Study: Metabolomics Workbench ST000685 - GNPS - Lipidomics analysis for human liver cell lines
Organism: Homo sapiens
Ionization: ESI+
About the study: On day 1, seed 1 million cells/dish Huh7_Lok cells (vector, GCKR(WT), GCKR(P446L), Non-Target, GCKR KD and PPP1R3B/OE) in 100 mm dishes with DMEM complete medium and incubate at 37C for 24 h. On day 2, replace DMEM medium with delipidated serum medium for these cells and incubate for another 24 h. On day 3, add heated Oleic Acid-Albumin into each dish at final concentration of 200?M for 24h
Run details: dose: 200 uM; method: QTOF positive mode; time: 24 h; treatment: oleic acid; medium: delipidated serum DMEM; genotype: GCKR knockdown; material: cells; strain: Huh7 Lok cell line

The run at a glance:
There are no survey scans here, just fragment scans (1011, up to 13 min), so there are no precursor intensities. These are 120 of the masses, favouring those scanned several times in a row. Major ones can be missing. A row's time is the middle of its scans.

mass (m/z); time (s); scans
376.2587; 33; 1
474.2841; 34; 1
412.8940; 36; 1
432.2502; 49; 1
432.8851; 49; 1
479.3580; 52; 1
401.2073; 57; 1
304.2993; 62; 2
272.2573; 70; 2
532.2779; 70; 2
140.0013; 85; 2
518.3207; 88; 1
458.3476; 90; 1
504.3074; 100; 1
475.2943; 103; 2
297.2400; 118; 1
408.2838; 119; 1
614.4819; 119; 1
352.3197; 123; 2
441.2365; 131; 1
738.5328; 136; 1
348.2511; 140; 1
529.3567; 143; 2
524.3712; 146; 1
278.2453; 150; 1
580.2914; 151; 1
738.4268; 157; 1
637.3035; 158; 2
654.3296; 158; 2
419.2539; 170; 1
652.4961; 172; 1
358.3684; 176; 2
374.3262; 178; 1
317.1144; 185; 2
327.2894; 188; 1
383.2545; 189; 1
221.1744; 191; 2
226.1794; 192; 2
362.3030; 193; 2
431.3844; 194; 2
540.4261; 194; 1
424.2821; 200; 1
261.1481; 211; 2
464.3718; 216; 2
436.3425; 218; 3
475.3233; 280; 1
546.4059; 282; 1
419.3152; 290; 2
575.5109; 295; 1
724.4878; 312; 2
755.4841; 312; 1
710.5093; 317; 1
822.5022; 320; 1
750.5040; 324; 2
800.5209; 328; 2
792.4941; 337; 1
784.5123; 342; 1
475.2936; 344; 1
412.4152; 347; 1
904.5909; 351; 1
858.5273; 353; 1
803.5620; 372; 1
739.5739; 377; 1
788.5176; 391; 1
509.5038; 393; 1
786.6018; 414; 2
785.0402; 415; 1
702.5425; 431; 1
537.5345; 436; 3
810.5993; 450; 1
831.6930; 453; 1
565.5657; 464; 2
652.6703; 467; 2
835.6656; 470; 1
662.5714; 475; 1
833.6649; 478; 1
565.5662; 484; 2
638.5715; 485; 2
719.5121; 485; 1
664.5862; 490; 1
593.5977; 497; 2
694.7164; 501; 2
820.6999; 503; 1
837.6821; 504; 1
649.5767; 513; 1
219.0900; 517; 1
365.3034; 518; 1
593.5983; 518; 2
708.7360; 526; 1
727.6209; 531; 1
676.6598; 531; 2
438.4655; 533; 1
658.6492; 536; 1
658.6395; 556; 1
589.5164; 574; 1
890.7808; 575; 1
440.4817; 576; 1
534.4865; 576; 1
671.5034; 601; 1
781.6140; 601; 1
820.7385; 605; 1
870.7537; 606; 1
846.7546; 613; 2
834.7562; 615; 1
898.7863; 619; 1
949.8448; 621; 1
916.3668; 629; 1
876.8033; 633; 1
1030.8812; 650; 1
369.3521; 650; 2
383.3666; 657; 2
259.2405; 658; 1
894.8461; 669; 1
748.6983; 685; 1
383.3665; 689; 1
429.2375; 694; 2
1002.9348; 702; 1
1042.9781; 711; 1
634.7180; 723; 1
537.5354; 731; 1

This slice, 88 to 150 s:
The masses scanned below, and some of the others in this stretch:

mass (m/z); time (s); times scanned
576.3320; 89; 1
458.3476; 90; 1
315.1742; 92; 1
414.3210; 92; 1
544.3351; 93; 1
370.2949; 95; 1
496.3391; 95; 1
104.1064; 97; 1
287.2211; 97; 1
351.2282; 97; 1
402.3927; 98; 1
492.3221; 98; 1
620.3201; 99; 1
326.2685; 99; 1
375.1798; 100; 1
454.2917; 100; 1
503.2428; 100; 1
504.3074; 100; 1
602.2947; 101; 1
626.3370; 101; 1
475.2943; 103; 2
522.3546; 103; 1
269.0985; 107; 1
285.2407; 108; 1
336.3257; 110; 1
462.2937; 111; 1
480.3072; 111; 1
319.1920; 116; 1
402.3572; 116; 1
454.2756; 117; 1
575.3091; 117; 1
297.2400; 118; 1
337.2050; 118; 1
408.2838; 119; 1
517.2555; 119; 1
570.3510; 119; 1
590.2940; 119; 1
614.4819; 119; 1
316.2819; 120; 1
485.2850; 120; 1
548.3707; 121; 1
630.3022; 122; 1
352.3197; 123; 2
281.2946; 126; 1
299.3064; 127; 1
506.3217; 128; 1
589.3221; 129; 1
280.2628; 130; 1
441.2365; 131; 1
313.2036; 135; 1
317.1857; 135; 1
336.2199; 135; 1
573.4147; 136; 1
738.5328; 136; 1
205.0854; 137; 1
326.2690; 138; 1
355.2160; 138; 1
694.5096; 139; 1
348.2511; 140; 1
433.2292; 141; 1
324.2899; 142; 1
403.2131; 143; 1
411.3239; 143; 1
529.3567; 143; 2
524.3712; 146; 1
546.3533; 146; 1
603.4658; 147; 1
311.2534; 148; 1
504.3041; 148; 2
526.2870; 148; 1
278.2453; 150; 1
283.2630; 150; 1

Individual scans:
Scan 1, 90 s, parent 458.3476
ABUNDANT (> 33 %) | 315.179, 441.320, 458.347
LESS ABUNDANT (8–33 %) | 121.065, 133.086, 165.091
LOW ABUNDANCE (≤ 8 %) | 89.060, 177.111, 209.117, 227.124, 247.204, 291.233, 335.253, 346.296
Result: C25H48NO6+; most likely C25H44O6 as [M+NH4]+. No structure assigned. Confidence 0.99. Class: Benzene and substituted derivatives.
Structure candidates for C25H44O6 [M+NH4]+, most likely first: CCCCCCC(C)(C)c1ccc(OCCOCCOCCOCCOCCO)cc1 0.50 | CCCCCCCCCc1ccc(OCCOCCOCCOCCOCCO)cc1 0.06 | CCC(C)CCC(CC)c1ccc(OCCOCCOCCOCCOCCO)cc1 0.04 | CCCCCC(C)(CC)c1ccc(OCCOCCOCCOCCOCCO)cc1 0.04 | something else 0.36
Peaks: 121.065 C8H9O+ | 165.091 C10H13O2+ | 209.117 C12H17O3+ | 247.204 C17H27O+ | 315.179 C16H27O6+ (loss of C9H21N) | 441.320 C25H45O6+ (loss of NH3) | 458.347 precursor

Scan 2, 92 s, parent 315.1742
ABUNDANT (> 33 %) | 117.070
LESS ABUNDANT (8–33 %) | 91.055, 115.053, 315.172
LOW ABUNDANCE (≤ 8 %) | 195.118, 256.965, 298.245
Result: Best ion formula, uncertain: C23H23O+. Confidence 0.78.
Peaks: 91.055 C7H7+ | 115.053 C9H7+ | 117.070 C9H9+ (loss of C14H14O) | 195.118 C15H15+ (loss of C8H8O) | 315.172 precursor

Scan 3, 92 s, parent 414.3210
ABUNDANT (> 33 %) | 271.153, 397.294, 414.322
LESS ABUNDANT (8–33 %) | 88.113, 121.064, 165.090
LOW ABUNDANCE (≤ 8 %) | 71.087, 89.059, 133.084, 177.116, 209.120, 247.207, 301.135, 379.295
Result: C23H44NO5+; most likely C23H40O5 as [M+NH4]+. No structure assigned. Confidence 0.92.
Peaks: 121.064 C8H9O+ | 165.090 C10H13O2+ | 271.153 C14H23O5+ (loss of C9H21N) | 397.294 C23H41O5+ (loss of NH3) | 414.322 precursor

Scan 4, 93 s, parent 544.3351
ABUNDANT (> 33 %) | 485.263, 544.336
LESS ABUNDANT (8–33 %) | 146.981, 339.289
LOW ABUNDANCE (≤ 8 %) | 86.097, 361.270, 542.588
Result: C26H52NNaO7P+; most likely C26H52NO7P as [M+Na]+. No structure assigned. Confidence 0.97. Class: Glycerophospholipids.
Peaks: 146.981 C2H5NaO4P+ | 485.263 C23H43NaO7P+ (loss of C3H9N) | 544.336 precursor

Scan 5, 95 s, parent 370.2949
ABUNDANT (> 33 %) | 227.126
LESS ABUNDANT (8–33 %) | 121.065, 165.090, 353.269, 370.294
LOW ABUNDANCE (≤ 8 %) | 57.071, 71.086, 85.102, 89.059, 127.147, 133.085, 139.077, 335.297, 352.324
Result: C21H40NO4+; most likely C21H36O4 as [M+NH4]+. No structure assigned. Confidence 0.98.
Structure candidates for C21H36O4 [M+NH4]+, most likely first: CCCCCCC(C)(C)c1ccc(OCCOCCOCCO)cc1 0.43 | 2-[2-[2-(4-nonylphenoxy)ethoxy]ethoxy]ethanol, CCCCCCCCCc1ccc(OCCOCCOCCO)cc1 0.03 | something else 0.54
Peaks: 71.086 C5H11+ | 85.102 C6H13+ | 121.065 C8H9O+ | 165.090 C10H13O2+ | 227.126 C12H19O4+ (loss of C9H21N) | 353.269 C21H37O4+ (loss of NH3) | 370.294 precursor

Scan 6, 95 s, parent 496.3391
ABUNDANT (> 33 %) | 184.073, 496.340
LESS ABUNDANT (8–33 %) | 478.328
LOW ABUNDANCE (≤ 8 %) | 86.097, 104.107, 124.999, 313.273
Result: [M+H]+ of LPC 16:0, C24H50NO7P (rule-based lipid annotation).
Peaks: 104.107 C5H14NO+ | 124.999 C2H6O4P+ | 184.073 C5H15NO4P+ | 478.328 C24H49NO6P+ (loss of H2O) | 496.340 precursor

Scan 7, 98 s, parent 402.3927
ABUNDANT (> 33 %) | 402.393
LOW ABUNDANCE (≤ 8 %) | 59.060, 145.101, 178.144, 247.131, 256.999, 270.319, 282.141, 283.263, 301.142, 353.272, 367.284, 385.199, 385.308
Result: Low-mass fragments fit 145.101 C11H13+, 59.060 C2H7N2+. Formula: undetermined. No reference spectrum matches.

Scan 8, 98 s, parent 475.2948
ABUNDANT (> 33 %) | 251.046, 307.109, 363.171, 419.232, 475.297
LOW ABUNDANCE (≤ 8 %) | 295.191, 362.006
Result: C28H44O4P+; most likely C28H43O4P as [M+H]+. No structure assigned. Confidence 0.99. Class: Organic phosphoric acids and derivatives.
Structure candidates for C28H43O4P [M+H]+, most likely first: bis(2,4-ditert-butylphenyl) hydrogen phosphate, CC(C)(C)c1ccc(OP(=O)(O)Oc2ccc(C(C)(C)C)cc2C(C)(C)C)c(C(C)(C)C)c1 0.42 | something else 0.58
Peaks: 251.046 C12H12O4P+ | 307.109 C16H20O4P+ (loss of C12H24) | 363.171 C20H28O4P+ (loss of C8H16) | 419.232 C24H36O4P+ (loss of C4H8) | 475.297 precursor

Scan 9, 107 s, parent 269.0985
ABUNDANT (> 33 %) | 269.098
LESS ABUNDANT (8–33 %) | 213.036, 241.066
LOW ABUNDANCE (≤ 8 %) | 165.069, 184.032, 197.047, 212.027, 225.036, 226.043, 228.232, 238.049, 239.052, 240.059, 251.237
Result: Neutral losses: C2H4 to 241.066, C4H8 to 213.036. Formula: undetermined. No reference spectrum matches.

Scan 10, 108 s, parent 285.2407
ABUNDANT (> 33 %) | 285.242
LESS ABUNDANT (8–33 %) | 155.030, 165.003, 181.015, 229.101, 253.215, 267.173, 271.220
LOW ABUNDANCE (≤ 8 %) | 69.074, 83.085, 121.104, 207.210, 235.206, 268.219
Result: Neutral losses: CH4O to 253.215. Low-mass fragments fit 83.085 C6H11+. Formula: undetermined. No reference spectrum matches.

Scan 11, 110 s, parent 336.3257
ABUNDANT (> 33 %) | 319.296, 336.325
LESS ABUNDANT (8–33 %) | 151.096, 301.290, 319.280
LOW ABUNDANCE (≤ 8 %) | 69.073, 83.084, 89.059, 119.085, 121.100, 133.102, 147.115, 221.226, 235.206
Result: Best ion formula, uncertain: C22H42NO+.

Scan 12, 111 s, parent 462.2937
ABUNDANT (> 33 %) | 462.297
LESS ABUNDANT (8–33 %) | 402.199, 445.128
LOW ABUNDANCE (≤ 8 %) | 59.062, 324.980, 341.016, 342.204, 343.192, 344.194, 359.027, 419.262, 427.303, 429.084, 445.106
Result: Best ion formula, uncertain: C23H45NO6P+. Another ion of the same compound would help confirm this.

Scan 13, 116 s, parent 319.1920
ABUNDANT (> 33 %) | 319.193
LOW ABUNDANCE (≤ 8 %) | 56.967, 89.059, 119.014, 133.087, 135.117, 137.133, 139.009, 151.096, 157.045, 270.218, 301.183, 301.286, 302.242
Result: Low-mass fragments fit 137.133 C10H17+, 135.117 C10H15+, 89.059 C4H9O2+. Possible markers: 89.059 (polyethylene glycol unit). Formula: undetermined. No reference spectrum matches.

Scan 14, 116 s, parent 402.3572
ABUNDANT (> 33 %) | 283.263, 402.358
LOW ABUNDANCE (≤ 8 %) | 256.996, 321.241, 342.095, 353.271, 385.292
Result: Best ion formula, uncertain: C23H48NO4+. This scan alone may not settle the call. Confidence 0.81.
Peaks: 283.263 C18H35O2+ (loss of C5H13NO2) | 402.358 precursor

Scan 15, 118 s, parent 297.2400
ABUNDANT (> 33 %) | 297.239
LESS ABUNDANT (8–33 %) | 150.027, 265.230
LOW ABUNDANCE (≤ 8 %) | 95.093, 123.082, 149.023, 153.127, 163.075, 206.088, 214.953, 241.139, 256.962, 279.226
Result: Best ion formula, uncertain: C16H34NaO3+. Another ion of the same compound would help confirm this.

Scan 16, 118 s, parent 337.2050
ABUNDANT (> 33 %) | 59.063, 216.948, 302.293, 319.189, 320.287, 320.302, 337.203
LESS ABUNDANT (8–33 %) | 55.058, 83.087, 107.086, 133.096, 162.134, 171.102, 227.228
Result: Low-mass fragments fit 133.096 C5H13N2O2+, 107.086 C8H11+. Formula: undetermined. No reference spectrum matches.

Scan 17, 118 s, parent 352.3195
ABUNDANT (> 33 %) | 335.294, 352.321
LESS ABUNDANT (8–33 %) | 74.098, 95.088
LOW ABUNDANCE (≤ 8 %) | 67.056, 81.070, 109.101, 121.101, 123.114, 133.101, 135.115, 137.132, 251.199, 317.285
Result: The ion is C22H42NO2+. Confidence 0.99.
Peaks: 81.070 C6H9+ | 109.101 C8H13+ | 121.101 C9H13+ | 133.101 C10H13+ | 135.115 C10H15+ | 137.132 C10H17+ | 251.199 C16H27O2+ (loss of C6H15N) | 317.285 C22H37O+ (loss of H2O + NH3) | 335.294 C22H39O2+ (loss of NH3) | 352.321 precursor

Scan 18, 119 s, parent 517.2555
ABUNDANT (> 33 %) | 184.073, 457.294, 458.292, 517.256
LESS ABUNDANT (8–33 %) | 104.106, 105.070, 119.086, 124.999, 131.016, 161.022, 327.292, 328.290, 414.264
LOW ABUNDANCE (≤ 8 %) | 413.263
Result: Low-mass fragments fit 119.086 C9H11+, 105.070 C8H9+, 104.106 C5H14NO+. Formula: undetermined. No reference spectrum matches.

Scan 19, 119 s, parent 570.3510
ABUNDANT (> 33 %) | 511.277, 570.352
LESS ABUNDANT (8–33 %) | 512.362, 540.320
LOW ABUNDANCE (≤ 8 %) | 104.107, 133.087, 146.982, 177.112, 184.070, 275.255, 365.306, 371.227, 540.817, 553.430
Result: Best ion formula, uncertain: C28H54NNaO7P+. Confidence 0.61. Class: Glycerophospholipids.
Peaks: 104.107 C5H14NO+ | 146.982 C2H5NaO4P+ | 365.306 C23H41O3+ | 511.277 C25H45NaO7P+ (loss of C3H9N) | 570.352 precursor

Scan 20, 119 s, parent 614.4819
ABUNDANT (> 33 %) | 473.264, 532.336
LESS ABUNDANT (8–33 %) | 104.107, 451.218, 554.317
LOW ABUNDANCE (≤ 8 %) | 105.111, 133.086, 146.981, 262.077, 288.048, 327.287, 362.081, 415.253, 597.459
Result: The ion is C31H68NO10+. This scan alone may not settle the call.

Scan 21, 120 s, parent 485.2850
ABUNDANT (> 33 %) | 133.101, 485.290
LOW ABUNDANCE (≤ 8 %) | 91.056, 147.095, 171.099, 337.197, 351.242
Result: Likely CCCc1ccc(C2OC(C(O)CO)C3OC(c4ccc(CCC)cc4)OC(CCC)C3O2)cc1 (C29H40O6, [M+H]+). Confidence 0.84. Class: Benzene and substituted derivatives.
Structure candidates for C29H40O6 [M+H]+, most likely first: CCCc1ccc(C2OC(C(O)CO)C3OC(c4ccc(CCC)cc4)OC(CCC)C3O2)cc1 0.84 | something else 0.16
Peaks: 133.101 C10H13+ | 337.197 C26H25+ | 485.290 precursor

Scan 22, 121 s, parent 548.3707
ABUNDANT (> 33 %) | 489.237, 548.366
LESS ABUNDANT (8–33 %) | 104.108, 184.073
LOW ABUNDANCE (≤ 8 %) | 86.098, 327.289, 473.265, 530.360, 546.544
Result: The ion is C28H55NO7P+. This scan alone may not settle the call.

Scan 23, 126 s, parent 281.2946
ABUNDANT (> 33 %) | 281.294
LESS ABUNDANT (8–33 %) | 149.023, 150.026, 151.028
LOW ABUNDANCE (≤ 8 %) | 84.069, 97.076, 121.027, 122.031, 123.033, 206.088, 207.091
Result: Best ion formula, uncertain: C18H37N2+.

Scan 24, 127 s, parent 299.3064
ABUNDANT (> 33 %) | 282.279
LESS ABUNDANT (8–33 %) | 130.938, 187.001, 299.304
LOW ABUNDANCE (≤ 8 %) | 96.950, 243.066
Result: C18H39N2O+; most likely C18H38N2O as [M+H]+. No structure assigned. Confidence 0.70.
Structure candidates for C18H38N2O [M+H]+, most likely first: N-(2-aminoethyl)hexadecanamide, CCCCCCCCCCCCCCCC(=O)NCCN 0.25 | CCCCCCCCCCCCCCC(=O)NCCCN (in silico) 0.07 | something else 0.68
Peaks: 282.279 C18H36NO+ (loss of NH3) | 299.304 precursor

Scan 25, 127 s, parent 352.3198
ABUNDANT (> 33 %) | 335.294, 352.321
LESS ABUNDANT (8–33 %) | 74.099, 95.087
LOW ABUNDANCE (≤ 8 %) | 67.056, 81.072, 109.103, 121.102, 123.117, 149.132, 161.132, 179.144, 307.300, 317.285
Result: The ion is C22H42NO2+. Confidence 0.99.
Peaks: 121.102 C9H13+ | 123.117 C9H15+ | 307.300 C21H39O+ (loss of CH3NO) | 317.285 C22H37O+ (loss of H2O + NH3) | 335.294 C22H39O2+ (loss of NH3) | 352.321 precursor

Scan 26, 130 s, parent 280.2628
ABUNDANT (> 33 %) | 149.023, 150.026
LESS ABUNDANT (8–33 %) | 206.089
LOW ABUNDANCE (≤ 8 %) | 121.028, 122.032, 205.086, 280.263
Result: Best ion formula, uncertain: C18H34NO+. This spectrum alone may not be enough to confirm it. Much of the strong signal is not assigned to this ion.

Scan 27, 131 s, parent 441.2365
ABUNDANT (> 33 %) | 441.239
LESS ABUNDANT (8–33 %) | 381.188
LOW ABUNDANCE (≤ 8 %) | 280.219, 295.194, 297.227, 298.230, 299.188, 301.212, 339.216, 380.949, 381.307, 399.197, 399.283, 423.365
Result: Formula: undetermined. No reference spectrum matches.

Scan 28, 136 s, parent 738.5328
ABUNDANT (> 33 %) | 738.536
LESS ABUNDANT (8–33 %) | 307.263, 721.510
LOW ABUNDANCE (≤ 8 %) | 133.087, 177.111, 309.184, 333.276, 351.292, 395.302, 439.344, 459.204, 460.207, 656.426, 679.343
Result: Best ion formula, uncertain: C36H77NNaO12+. Another ion of the same compound would help confirm this. Confidence 0.82.
Peaks: 133.087 C6H13O3+ | 721.510 C36H74NaO12+ (loss of NH3) | 738.536 precursor

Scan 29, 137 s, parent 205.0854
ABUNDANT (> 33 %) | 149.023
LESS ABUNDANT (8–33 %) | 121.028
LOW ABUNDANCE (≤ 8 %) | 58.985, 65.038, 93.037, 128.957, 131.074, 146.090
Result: Likely Monobutyl phthalate, CCCCOC(=O)c1ccccc1C(=O)O or a close isomer (C12H14O4, [M+H-H2O]+). Confidence 0.81. Class: Benzene and substituted derivatives.
Structure candidates for C12H14O4 [M+H-H2O]+, most likely first: Monobutyl phthalate, CCCCOC(=O)c1ccccc1C(=O)O 0.38 | something else 0.62
Peaks: 65.038 C5H5+ (loss of C7H8O3) | 121.028 C7H5O2+ (loss of C5H8O) | 149.023 C8H5O3+ (loss of C4H8)

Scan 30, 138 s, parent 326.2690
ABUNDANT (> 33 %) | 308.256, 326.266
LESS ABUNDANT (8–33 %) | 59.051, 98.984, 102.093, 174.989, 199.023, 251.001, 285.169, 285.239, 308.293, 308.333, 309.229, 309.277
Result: The ion is C19H36NO3+.

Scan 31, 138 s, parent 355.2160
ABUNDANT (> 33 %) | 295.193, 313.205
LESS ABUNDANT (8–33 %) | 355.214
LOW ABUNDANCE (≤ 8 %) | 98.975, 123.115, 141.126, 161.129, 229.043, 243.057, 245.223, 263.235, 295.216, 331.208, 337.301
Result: Neutral losses: C2H2O to 313.205, C2H4O2 to 295.193. Formula: undetermined. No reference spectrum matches.

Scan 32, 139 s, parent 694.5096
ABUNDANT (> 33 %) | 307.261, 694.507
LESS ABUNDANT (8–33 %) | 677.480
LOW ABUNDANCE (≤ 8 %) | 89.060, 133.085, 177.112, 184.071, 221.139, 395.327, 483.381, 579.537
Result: Best ion formula, uncertain: C36H72NO11+. Confidence 0.65.
Structure candidates for C36H68O11 [M+NH4]+, most likely first: CCCCCC=CCC=CCCCCCCCC(=O)OCCOCCOCCOCCOCCOCCOCCOCCOCCO (in silico) 0.20 | something else 0.80
Peaks: 307.261 C20H35O2+ | 677.480 C36H69O11+ (loss of NH3) | 694.507 precursor

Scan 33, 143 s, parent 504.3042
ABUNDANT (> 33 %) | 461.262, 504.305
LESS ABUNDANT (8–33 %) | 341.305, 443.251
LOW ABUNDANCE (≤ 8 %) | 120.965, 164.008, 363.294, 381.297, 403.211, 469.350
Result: LPE 18:0, C23H48NO7P, [M+Na]+ (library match). Branching and the place of the chain on the backbone are not determined. Belongs to lysophosphatidylethanolamine.
Peaks: 164.008 C2H8NNaO4P+ | 341.305 C21H41O3+ (loss of C2H7NNaO4P) | 381.297 C21H42NaO4+ (loss of C2H6NO3P) | 443.251 C21H41NaO6P+ (loss of C2H7NO) | 461.262 C21H43NaO7P+ (loss of C2H5N) | 504.305 precursor

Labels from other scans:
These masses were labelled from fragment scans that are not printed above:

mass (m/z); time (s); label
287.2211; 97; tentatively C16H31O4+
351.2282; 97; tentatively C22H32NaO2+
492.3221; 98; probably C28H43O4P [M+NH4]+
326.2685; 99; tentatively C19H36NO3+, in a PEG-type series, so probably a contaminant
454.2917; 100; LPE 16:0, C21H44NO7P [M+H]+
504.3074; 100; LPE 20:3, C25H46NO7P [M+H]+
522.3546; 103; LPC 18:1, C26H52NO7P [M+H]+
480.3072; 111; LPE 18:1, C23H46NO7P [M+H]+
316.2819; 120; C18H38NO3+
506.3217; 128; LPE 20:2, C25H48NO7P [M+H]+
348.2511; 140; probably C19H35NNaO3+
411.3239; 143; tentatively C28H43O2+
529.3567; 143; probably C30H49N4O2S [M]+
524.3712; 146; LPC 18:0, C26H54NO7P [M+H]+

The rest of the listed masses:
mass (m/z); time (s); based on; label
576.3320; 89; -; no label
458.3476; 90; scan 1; probably C25H44O6 [M+NH4]+, in a PEG-type series, so probably a contaminant
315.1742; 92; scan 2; tentatively C23H23O+
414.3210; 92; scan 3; probably C23H40O5 [M+NH4]+, in a PEG-type series, so probably a contaminant
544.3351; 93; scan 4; probably C26H52NO7P [M+Na]+
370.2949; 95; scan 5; probably C21H36O4 [M+NH4]+, in a PEG-type series, so probably a contaminant
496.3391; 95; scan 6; LPC 16:0, C24H50NO7P [M+H]+
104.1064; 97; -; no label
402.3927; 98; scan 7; no label
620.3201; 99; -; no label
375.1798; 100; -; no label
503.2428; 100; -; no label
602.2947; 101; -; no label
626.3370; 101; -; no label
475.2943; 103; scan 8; probably C28H43O4P [M+H]+
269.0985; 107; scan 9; no label
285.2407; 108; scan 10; no label
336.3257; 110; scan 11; tentatively C22H42NO+
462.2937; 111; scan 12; tentatively C23H45NO6P+
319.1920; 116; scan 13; no label
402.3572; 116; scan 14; tentatively C23H48NO4+
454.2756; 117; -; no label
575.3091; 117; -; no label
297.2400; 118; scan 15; tentatively C16H34NaO3+
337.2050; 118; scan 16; no label
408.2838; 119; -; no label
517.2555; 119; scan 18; no label
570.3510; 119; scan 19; tentatively C28H54NNaO7P+
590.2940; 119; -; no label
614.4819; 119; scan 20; probably C31H68NO10+
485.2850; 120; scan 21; likely CCCc1ccc(C2OC(C(O)CO)C3OC(c4ccc(CCC)cc4)OC(CCC)C3O2)cc1, C29H40O6 [M+H]+
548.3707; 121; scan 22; probably C28H55NO7P+
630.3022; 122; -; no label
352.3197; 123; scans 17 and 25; C22H42NO2+
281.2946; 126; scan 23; tentatively C18H37N2+
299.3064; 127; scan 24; probably C18H38N2O [M+H]+
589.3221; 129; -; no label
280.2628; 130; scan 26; tentatively C18H34NO+ (the spectrum may be mixed)
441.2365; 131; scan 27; no label
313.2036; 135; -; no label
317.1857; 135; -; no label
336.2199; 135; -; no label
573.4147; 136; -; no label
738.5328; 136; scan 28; tentatively C36H77NNaO12+
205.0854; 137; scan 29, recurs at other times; likely Monobutyl phthalate or an isomer, C12H14O4 [M+H-H2O]+, usually a lab contaminant (perhaps background, or a peak's tail)
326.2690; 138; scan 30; probably C19H36NO3+
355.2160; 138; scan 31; no label
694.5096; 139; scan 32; tentatively C36H72NO11+
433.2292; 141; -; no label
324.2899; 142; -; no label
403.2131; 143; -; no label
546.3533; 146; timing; probably [M+Na]+ of the molecule that gives 524.3712 (LPC 18:0)
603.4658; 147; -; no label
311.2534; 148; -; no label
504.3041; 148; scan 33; putatively LPE 18:0, C23H48NO7P [M+Na]+
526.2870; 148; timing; probably [M+2Na-H]+ of the molecule that gives 504.3041 (putatively LPE 18:0)
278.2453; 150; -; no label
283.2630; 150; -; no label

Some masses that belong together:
- At 146 s, 2 masses probably come from one molecule, LPC 18:0 (C26H54NO7P): 524.3712 [M+H]+ and 546.3533 [M+Na]+.
- At 148 s, 2 masses probably come from one molecule, putatively LPE 18:0 (C23H48NO7P): 504.3041 [M+Na]+ and 526.2870 [M+2Na-H]+.